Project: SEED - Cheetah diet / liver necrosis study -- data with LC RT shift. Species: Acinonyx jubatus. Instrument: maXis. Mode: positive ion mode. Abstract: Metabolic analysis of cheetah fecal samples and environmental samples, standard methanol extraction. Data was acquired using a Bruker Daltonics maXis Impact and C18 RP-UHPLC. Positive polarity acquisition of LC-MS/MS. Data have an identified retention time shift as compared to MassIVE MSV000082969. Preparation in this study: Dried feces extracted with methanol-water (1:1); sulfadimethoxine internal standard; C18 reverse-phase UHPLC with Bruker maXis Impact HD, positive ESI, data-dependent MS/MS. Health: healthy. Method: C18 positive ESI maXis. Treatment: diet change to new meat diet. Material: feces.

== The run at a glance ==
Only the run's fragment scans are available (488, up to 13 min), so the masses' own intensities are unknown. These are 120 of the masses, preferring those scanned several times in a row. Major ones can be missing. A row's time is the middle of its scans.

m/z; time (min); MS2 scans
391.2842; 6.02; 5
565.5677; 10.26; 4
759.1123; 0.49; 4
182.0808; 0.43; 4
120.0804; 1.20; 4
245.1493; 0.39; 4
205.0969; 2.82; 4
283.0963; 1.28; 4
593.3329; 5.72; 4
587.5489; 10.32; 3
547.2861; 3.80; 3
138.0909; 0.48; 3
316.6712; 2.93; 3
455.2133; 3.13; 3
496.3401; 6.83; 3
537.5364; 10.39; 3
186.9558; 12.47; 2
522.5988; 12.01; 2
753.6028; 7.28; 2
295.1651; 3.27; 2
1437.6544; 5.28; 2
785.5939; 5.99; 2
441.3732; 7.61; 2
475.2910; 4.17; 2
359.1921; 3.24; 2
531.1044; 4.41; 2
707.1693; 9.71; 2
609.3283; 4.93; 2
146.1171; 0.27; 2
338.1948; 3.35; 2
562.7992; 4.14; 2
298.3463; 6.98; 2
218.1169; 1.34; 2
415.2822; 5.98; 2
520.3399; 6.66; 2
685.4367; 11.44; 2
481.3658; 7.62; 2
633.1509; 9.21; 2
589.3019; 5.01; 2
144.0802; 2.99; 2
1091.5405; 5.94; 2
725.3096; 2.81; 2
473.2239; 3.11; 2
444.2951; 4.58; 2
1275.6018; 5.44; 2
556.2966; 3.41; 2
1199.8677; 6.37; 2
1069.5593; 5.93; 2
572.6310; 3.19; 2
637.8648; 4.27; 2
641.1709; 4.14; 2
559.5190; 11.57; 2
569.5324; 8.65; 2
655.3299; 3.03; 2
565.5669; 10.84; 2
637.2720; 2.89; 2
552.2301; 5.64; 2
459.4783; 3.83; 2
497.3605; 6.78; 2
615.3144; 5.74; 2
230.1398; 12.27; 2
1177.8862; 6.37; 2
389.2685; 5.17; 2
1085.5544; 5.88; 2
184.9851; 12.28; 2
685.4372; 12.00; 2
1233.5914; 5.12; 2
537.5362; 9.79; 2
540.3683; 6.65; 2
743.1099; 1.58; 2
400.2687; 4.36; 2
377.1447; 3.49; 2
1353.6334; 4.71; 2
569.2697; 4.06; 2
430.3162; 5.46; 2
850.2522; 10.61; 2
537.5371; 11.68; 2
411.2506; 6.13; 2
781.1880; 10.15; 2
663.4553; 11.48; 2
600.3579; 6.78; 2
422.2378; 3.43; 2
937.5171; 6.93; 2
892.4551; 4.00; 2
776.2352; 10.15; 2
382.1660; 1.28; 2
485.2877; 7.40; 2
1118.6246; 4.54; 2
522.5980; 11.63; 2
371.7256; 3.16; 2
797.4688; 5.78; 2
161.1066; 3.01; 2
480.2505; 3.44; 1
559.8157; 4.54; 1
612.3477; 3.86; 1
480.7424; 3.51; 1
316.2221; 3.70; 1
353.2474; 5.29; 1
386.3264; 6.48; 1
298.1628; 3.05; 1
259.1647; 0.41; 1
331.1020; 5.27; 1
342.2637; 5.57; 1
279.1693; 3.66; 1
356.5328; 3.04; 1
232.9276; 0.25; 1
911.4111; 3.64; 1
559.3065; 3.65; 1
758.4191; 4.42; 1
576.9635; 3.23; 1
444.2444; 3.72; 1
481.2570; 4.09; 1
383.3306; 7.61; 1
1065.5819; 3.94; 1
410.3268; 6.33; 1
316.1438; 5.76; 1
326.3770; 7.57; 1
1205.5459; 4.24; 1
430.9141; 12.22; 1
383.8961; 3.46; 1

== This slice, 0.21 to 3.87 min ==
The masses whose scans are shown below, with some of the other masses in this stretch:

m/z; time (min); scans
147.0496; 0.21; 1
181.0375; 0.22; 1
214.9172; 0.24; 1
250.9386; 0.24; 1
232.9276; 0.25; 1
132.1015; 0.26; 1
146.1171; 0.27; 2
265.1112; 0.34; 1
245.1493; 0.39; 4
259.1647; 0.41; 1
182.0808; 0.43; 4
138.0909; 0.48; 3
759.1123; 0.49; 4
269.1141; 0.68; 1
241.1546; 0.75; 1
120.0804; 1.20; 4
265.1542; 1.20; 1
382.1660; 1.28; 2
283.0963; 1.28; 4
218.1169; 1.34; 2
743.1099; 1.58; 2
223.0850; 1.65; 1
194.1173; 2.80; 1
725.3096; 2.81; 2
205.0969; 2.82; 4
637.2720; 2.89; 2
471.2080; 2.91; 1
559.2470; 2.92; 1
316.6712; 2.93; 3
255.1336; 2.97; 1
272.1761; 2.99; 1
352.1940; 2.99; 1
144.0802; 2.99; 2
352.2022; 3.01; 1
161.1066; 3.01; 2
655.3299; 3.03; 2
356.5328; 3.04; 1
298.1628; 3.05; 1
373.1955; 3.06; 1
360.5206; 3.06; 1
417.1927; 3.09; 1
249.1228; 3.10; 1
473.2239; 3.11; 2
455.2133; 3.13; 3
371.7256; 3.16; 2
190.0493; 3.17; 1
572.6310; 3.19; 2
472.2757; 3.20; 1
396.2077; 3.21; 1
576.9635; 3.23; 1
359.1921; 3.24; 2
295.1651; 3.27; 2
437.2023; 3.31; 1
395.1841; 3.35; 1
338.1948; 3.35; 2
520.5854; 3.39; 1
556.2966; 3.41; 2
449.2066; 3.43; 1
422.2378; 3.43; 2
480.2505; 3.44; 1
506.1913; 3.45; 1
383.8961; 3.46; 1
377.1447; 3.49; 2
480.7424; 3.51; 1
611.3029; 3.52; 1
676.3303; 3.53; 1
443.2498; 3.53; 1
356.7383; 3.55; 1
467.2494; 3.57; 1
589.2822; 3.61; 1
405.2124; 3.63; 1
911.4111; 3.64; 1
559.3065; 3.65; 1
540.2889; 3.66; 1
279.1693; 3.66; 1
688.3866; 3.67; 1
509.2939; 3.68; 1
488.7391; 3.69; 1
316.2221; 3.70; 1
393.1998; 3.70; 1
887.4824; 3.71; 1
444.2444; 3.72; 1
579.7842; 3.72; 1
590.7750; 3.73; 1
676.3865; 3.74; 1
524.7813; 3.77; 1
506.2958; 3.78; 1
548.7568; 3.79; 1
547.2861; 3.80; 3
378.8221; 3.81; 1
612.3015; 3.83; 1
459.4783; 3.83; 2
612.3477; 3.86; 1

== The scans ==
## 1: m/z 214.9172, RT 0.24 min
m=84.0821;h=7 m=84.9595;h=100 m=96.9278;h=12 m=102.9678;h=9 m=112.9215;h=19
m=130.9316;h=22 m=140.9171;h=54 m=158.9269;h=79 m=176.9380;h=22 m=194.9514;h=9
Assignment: Reads as inorganic or metal-containing ion.

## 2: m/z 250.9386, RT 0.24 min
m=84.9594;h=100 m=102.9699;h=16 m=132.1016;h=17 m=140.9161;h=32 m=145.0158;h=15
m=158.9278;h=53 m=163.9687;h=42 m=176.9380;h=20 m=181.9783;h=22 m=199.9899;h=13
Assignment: Reads as inorganic or metal-containing ion.

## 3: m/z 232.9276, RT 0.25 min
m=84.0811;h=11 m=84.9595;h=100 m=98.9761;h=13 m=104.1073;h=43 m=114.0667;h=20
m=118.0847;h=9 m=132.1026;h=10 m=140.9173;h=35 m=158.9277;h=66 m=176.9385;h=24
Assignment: Reads as inorganic or metal-containing ion.

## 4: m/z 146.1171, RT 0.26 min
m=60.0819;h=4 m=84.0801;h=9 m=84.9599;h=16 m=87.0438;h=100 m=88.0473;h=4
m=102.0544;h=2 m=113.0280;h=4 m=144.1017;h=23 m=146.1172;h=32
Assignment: Tentatively Acetylcholine, CC(=O)OCC[N+](C)(C)C (C7H16NO2, [M]+).
Assigned peaks: 146.1172 C7H16NO2+ precursor; 87.0438 C4H7O2+ loss of C3H9N; 84.0801 C5H10N+ loss of C2H6O2
Ranked candidates for C7H16NO2 [M]+: Acetylcholine, CC(=O)OCC[N+](C)(C)C: 0.56; Deoxycarnitine, C[N+](C)(C)CCCC(=O)O: 0.09; something else: 0.35

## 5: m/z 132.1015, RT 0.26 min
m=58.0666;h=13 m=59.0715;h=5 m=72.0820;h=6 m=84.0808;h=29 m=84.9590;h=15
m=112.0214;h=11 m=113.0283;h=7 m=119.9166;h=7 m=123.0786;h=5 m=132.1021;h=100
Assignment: Ion formula C6H14NO2+; adduct and structure open. This scan alone may not settle the call.

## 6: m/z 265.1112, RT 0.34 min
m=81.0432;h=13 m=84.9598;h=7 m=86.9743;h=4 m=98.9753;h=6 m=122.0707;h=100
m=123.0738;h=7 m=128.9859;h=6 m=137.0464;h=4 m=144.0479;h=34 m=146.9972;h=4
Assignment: Ion formula C12H17N4OS+; adduct and structure open. This scan alone may not settle the call.
Assigned peaks: 144.0479 C6H10NOS+ loss of C6H7N3; 137.0464 C5H5N4O+ loss of C7H12S; 122.0707 C6H8N3+ loss of C6H9NOS

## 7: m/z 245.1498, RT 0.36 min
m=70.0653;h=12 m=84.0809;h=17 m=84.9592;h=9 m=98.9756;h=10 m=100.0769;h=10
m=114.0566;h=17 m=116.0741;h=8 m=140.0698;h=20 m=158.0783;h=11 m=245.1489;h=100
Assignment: Ion formula C11H21N2O4+; adduct and structure open. This scan alone may not settle the call.

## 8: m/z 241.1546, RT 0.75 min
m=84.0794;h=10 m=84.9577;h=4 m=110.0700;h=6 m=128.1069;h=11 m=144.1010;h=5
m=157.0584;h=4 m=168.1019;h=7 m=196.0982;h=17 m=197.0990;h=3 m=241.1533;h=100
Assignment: Best ion formula, uncertain: C12H21N2O3+. This scan alone may not settle the call.

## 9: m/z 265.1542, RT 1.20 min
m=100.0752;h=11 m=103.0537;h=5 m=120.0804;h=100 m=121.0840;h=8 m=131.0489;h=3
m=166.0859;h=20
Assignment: Tentatively 2-(5-aminopentanoylamino)-3-phenylpropanoic acid, NCCCCC(=O)NC(Cc1ccccc1)C(=O)O or a related isomer (C14H20N2O3, [M+H]+).
Assigned peaks: 166.0859 C9H12NO2+ loss of C5H9NO; 120.0804 C8H10N+ loss of C6H11NO3; 103.0537 C8H7+ loss of C6H14N2O3; 100.0752 C5H10NO+ loss of C9H11NO2
Ranked candidates for C14H20N2O3 [M+H]+: 2-(5-aminopentanoylamino)-3-phenylpropanoic acid, NCCCCC(=O)NC(Cc1ccccc1)C(=O)O: 0.24; 2-(4-aminopentanoylamino)-3-phenylpropanoic acid, CC(N)CCC(=O)NC(Cc1ccccc1)C(=O)O: 0.11; 2-[(4-amino-2-methylbutanoyl)amino]-3-phenylpropanoic acid, CC(CCN)C(=O)NC(Cc1ccccc1)C(=O)O: 0.04; something else: 0.61

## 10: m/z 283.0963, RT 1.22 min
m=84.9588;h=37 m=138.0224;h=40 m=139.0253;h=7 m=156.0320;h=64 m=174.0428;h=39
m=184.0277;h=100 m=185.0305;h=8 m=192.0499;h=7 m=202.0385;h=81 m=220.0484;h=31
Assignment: Probably not a sample metabolite as such: calcium adduct ion, CaC11H19N2O4+.

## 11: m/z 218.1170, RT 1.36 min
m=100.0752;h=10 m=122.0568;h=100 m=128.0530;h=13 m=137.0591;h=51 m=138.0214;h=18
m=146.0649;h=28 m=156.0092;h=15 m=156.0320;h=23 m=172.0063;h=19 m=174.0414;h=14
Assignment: Not annotated.

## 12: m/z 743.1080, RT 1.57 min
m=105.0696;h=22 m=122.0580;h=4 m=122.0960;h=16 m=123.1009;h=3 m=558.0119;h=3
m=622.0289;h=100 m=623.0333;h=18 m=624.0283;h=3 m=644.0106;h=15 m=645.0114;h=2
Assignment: By mass alone: 122.0960 C8H12N+, 105.0696 C8H9+.

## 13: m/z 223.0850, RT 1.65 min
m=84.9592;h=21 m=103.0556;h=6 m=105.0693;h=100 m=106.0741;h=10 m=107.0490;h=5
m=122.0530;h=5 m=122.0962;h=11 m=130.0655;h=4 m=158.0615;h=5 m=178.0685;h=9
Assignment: Best ion formula, uncertain: C14H11N2O+.

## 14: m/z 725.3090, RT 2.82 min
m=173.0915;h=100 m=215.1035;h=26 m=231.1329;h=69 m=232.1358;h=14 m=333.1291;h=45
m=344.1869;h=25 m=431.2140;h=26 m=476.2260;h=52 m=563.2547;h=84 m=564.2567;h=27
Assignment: Best ion formula, uncertain: C29H49N4O17+.
Assigned peaks: 563.2547 C23H39N4O12+ loss of C6H10O5; 476.2260 C22H36O11+•; 431.2140 C18H31N4O8+; 333.1291 C13H21N2O8+; 231.1329 C10H19N2O4+; 215.1035 C12H13N3O+•; 173.0915 C7H13N2O3+

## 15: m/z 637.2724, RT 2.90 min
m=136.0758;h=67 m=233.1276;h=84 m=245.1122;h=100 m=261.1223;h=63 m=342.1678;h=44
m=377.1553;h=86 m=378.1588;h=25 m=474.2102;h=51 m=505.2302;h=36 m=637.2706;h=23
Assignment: Likely formula C29H40N4O12 ([M+H]+, ion C29H41N4O12+).
Assigned peaks: 637.2706 C29H41N4O12+ precursor; 505.2302 C24H33N4O8+ loss of C5H8O4; 474.2102 C25H32NO8+ loss of C4H9N3O4; 377.1553 C15H25N2O9+; 342.1678 C20H24NO4+; 261.1223 C14H17N2O3+; 245.1122 C10H17N2O5+; 233.1276 C13H17N2O2+; 136.0758 C8H10NO+

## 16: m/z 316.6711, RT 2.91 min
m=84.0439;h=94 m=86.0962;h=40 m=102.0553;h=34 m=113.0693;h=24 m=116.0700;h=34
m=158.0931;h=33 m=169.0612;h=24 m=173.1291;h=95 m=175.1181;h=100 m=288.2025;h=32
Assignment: By mass alone: 116.0700 C5H10NO2+, 102.0553 C4H8NO2+, 86.0962 C5H12N+, 84.0439 C4H6NO+.

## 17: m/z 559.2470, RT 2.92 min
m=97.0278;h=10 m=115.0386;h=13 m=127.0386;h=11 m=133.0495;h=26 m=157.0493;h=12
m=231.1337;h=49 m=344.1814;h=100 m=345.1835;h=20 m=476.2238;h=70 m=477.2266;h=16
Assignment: By mass alone: 115.0386 C5H7O3+.

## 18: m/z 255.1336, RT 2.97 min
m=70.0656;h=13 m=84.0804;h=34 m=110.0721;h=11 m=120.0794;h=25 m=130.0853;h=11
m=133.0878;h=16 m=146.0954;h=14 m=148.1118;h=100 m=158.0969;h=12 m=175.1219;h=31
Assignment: Likely formula C12H18N2O4 ([M+H]+, ion C12H19N2O4+).
Assigned peaks: 175.1219 C11H15N2+ loss of CH4O4; 158.0969 C11H12N+; 148.1118 C10H14N+ loss of C2H5NO4; 146.0954 C10H12N+ loss of C2H7NO4; 133.0878 C9H11N+•; 130.0853 C6H12NO2+ loss of C6H7NO2; 120.0794 C8H10N+ loss of C4H9NO4; 84.0804 C5H10N+ loss of C7H9NO4; 70.0656 C4H8N+ loss of C8H11NO4

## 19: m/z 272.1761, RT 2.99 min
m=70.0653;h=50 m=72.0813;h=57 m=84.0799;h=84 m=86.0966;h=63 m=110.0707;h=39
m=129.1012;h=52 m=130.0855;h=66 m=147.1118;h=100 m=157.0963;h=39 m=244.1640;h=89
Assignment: By mass alone: 86.0966 C5H12N+, 84.0799 C5H10N+, 72.0813 C4H10N+, 70.0653 C4H8N+.

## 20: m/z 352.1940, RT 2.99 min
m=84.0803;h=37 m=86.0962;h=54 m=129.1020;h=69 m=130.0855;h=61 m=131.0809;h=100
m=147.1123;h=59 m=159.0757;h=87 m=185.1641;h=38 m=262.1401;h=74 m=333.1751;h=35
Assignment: By mass alone: 159.0757 C6H11N2O3+, 147.1123 C6H15N2O2+, 131.0809 C5H11N2O2+, 86.0962 C5H12N+, 84.0803 C5H10N+.

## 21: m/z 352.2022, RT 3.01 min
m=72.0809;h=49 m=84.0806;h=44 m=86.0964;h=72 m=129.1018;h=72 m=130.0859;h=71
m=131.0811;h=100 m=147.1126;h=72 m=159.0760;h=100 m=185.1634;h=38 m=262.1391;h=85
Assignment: By mass alone: 86.0964 C5H12N+, 84.0806 C5H10N+, 72.0809 C4H10N+.

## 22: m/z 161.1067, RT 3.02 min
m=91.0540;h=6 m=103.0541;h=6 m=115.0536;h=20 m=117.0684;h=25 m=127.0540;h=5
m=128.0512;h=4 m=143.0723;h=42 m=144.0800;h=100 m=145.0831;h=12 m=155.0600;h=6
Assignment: Likely Tryptamine, NCCc1c[nH]c2ccccc12 (C10H12N2, [M+H]+).
Assigned peaks: 144.0800 C10H10N+ loss of NH3; 143.0723 C10H9N+•; 115.0536 C9H7+ loss of CH6N2; 103.0541 C8H7+ loss of C2H6N2; 91.0540 C7H7+ loss of C3H6N2
Ranked candidates for C10H12N2 [M+H]+: Tryptamine, NCCc1c[nH]c2ccccc12: 0.83; something else: 0.17

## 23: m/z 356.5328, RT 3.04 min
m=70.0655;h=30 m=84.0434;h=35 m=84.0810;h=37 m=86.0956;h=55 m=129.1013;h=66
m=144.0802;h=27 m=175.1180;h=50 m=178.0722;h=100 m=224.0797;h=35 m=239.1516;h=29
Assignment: By mass alone: 144.0802 C10H10N+, 86.0956 C5H12N+, 84.0810 C5H10N+, 84.0434 C4H6NO+, 70.0655 C4H8N+.

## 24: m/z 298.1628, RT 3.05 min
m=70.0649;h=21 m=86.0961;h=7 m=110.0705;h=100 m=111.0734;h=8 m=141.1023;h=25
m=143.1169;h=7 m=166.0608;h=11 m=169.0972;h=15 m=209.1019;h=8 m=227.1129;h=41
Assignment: By mass alone: 141.1023 C7H13N2O+, 110.0705 C5H8N3+, 86.0961 C5H12N+, 70.0649 C4H8N+.

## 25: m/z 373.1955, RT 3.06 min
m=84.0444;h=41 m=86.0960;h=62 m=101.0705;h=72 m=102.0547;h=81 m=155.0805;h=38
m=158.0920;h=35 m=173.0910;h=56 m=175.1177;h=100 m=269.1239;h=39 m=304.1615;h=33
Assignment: By mass alone: 173.0910 C7H13N2O3+, 102.0547 C4H8NO2+, 101.0705 C4H9N2O+, 86.0960 C5H12N+, 84.0444 C4H6NO+.

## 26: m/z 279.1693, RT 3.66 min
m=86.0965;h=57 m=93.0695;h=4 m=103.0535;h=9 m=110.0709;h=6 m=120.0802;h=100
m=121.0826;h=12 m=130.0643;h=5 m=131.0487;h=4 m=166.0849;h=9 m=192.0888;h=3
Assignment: Tentatively H-Phe-Leu-OH, CC(C)CC(NC(=O)C(N)Cc1ccccc1)C(=O)O or a related isomer (C15H22N2O3, [M+H]+). Likely class: Carboxylic acids and derivatives.
Assigned peaks: 166.0849 C9H12NO2+ loss of C6H11NO; 130.0643 C9H8N+ loss of C6H15NO3; 120.0802 C8H10N+ loss of C7H13NO3; 103.0535 C8H7+ loss of C7H16N2O3; 86.0965 C5H12N+ loss of C10H11NO3

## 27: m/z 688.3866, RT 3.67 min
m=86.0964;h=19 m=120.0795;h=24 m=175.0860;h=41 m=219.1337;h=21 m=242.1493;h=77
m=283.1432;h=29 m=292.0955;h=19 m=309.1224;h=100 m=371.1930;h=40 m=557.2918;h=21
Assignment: Best ion formula, uncertain: C30H54N7O11+.
Assigned peaks: 309.1224 C18H17N2O3+; 292.0955 C18H14NO3+; 283.1432 C17H19N2O2+; 242.1493 C11H20N3O3+; 175.0860 C10H11N2O+; 120.0795 C8H10N+; 86.0964 C5H12N+

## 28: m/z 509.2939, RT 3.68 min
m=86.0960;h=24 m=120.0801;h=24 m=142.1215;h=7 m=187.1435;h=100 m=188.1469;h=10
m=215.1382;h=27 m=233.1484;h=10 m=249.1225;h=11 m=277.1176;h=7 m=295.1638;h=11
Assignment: Likely formula C25H40N4O7 ([M+H]+, ion C25H41N4O7+).
Assigned peaks: 295.1638 C15H23N2O4+; 277.1176 C14H17N2O4+; 249.1225 C13H17N2O3+; 233.1484 C10H21N2O4+; 215.1382 C10H19N2O3+; 187.1435 C9H19N2O2+; 142.1215 C8H16NO+; 120.0801 C8H10N+; 86.0960 C5H12N+

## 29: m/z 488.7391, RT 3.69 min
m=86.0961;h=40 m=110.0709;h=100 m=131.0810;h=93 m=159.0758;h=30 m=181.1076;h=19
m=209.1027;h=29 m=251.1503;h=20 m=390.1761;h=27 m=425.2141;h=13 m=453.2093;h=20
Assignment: By mass alone: 159.0758 C6H11N2O3+, 131.0810 C5H11N2O2+, 86.0961 C5H12N+.

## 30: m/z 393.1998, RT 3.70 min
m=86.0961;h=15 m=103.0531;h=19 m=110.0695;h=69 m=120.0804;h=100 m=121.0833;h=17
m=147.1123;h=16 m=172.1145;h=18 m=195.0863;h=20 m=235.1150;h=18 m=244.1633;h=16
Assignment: By mass alone: 147.1123 C6H15N2O2+, 120.0804 C8H10N+, 103.0531 C8H7+, 86.0961 C5H12N+. Ranked ion formulas (unconfirmed): C19H26N6NaO2+ 0.31.

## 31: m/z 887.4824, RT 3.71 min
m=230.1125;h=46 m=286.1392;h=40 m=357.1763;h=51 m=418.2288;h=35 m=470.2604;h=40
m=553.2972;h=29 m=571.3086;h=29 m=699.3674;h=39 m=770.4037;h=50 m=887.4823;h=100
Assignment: Best ion formula, uncertain: C38H67N10O14+.
Assigned peaks: 887.4823 C38H67N10O14+ precursor; 230.1125 C9H16N3O4+

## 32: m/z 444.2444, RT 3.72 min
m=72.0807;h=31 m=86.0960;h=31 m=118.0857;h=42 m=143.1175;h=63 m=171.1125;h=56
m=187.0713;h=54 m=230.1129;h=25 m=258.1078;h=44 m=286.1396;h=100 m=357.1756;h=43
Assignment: By mass alone: 118.0857 C5H12NO2+, 86.0960 C5H12N+, 72.0807 C4H10N+.

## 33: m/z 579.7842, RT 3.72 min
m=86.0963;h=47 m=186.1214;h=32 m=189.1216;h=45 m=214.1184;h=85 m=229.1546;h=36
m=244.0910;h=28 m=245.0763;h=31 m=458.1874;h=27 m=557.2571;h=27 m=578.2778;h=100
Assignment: By mass alone: 86.0963 C5H12N+.

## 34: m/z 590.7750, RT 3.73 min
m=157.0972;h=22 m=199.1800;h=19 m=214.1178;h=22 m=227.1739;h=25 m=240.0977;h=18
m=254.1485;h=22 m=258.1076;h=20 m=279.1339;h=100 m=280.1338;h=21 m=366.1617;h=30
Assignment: No confident match or formula.

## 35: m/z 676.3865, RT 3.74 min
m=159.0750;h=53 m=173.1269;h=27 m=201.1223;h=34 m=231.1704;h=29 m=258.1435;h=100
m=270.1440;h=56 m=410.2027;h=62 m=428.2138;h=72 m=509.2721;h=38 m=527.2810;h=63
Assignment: Best ion formula, uncertain: C29H54N7O11+.
Assigned peaks: 258.1435 C11H20N3O4+; 231.1704 C11H23N2O3+; 201.1223 C9H17N2O3+; 159.0750 C6H11N2O3+

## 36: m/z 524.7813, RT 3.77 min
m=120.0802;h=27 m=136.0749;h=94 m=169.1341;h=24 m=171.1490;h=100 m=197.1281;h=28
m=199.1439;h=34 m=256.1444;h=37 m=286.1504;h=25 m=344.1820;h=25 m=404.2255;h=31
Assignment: By mass alone: 171.1490 C9H19N2O+, 169.1341 C9H17N2O+, 120.0802 C8H10N+.

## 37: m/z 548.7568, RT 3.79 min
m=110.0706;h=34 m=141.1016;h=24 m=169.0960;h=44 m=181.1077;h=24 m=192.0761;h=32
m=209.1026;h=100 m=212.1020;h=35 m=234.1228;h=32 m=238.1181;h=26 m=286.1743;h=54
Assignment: By mass alone: 110.0706 C5H8N3+.

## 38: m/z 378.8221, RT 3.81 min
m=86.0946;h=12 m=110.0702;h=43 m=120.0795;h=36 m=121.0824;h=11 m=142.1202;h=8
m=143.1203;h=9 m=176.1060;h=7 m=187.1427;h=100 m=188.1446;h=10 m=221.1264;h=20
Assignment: By mass alone: 110.0702 C5H8N3+.

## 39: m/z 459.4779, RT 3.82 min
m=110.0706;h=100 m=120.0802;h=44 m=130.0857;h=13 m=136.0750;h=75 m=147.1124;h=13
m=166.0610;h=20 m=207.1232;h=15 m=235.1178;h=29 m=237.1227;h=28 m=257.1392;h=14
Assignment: By mass alone: 120.0802 C8H10N+, 110.0706 C5H8N3+.

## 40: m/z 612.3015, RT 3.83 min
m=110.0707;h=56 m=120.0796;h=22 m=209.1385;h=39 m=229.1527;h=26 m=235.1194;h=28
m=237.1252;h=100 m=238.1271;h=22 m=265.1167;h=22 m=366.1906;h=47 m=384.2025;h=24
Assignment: No annotation.

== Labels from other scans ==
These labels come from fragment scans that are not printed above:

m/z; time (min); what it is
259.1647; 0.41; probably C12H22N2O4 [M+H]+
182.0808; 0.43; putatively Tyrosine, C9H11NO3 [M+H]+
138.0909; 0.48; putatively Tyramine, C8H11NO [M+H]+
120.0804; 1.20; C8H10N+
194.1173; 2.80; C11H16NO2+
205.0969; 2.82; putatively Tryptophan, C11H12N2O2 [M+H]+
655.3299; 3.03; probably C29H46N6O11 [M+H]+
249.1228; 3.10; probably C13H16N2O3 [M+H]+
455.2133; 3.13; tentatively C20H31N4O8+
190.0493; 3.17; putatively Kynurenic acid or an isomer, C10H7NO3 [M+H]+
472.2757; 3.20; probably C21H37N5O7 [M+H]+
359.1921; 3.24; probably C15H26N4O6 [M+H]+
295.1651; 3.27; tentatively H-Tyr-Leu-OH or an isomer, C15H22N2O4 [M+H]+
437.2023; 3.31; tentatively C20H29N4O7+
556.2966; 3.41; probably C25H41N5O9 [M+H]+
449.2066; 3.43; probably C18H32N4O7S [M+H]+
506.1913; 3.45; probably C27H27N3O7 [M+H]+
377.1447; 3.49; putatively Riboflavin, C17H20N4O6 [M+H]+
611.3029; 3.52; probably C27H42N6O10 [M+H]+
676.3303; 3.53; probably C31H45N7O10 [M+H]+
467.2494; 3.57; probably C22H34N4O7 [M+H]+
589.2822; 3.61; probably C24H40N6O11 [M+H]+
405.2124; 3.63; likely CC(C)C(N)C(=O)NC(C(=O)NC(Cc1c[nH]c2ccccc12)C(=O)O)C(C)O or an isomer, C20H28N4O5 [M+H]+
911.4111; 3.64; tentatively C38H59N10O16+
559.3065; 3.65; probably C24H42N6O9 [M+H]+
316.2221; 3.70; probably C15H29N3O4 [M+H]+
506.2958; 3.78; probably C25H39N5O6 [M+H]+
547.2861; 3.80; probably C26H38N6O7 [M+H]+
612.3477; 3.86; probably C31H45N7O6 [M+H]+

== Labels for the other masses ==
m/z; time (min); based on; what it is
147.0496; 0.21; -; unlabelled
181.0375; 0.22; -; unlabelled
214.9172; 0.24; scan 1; probably an inorganic or metal-containing ion
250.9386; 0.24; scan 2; probably an inorganic or metal-containing ion
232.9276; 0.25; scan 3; probably an inorganic or metal-containing ion
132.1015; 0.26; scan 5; probably C6H14NO2+
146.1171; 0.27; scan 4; tentatively Acetylcholine, C7H16NO2 [M]+
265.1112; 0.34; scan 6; probably C12H17N4OS+
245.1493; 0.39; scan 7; probably C11H21N2O4+
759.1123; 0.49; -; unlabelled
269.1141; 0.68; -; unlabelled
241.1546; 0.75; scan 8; tentatively C12H21N2O3+
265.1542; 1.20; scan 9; tentatively 2-(5-aminopentanoylamino)-3-phenylpropanoic acid or an isomer, C14H20N2O3 [M+H]+
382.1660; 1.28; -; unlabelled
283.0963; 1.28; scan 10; probably a calcium adduct ion
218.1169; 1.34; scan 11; unlabelled
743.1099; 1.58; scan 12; unlabelled
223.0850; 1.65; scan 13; tentatively C14H11N2O+
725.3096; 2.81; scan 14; tentatively C29H49N4O17+
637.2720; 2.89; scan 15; probably C29H40N4O12 [M+H]+
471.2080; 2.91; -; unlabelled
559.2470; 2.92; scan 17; unlabelled
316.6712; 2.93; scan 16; unlabelled
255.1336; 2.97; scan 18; probably C12H18N2O4 [M+H]+
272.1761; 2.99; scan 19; unlabelled
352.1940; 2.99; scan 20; unlabelled
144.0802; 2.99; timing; probably [M+H-NH3]+ of the molecule that gives 161.1066 (likely Tryptamine)
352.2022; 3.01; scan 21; unlabelled
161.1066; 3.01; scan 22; likely Tryptamine, C10H12N2 [M+H]+
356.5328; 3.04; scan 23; unlabelled
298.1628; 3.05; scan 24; unlabelled
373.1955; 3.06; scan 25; unlabelled
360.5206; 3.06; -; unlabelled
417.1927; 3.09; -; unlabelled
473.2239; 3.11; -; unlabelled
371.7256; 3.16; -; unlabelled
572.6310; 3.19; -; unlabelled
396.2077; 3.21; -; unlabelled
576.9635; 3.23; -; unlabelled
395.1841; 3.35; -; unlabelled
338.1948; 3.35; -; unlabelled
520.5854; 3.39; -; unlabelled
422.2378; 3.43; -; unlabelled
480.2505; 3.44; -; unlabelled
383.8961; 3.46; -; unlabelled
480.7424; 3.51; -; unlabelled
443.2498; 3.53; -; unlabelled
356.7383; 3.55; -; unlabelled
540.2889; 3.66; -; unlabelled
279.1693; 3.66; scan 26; tentatively H-Phe-Leu-OH or an isomer, C15H22N2O3 [M+H]+
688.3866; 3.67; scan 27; tentatively C30H54N7O11+
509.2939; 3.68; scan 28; probably C25H40N4O7 [M+H]+
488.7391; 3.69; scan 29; unlabelled
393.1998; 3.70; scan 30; unlabelled
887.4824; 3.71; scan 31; tentatively C38H67N10O14+
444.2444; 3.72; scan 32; unlabelled
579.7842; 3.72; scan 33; unlabelled
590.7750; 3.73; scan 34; unlabelled
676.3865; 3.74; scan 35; tentatively C29H54N7O11+
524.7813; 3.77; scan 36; unlabelled
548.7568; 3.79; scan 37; unlabelled
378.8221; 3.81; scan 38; unlabelled
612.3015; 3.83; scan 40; unlabelled
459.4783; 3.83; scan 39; unlabelled

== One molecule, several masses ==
- At 3.01 min, 2 masses probably come from one molecule, likely Tryptamine (C10H12N2): 161.1066 [M+H]+ and 144.0802 [M+H-NH3]+.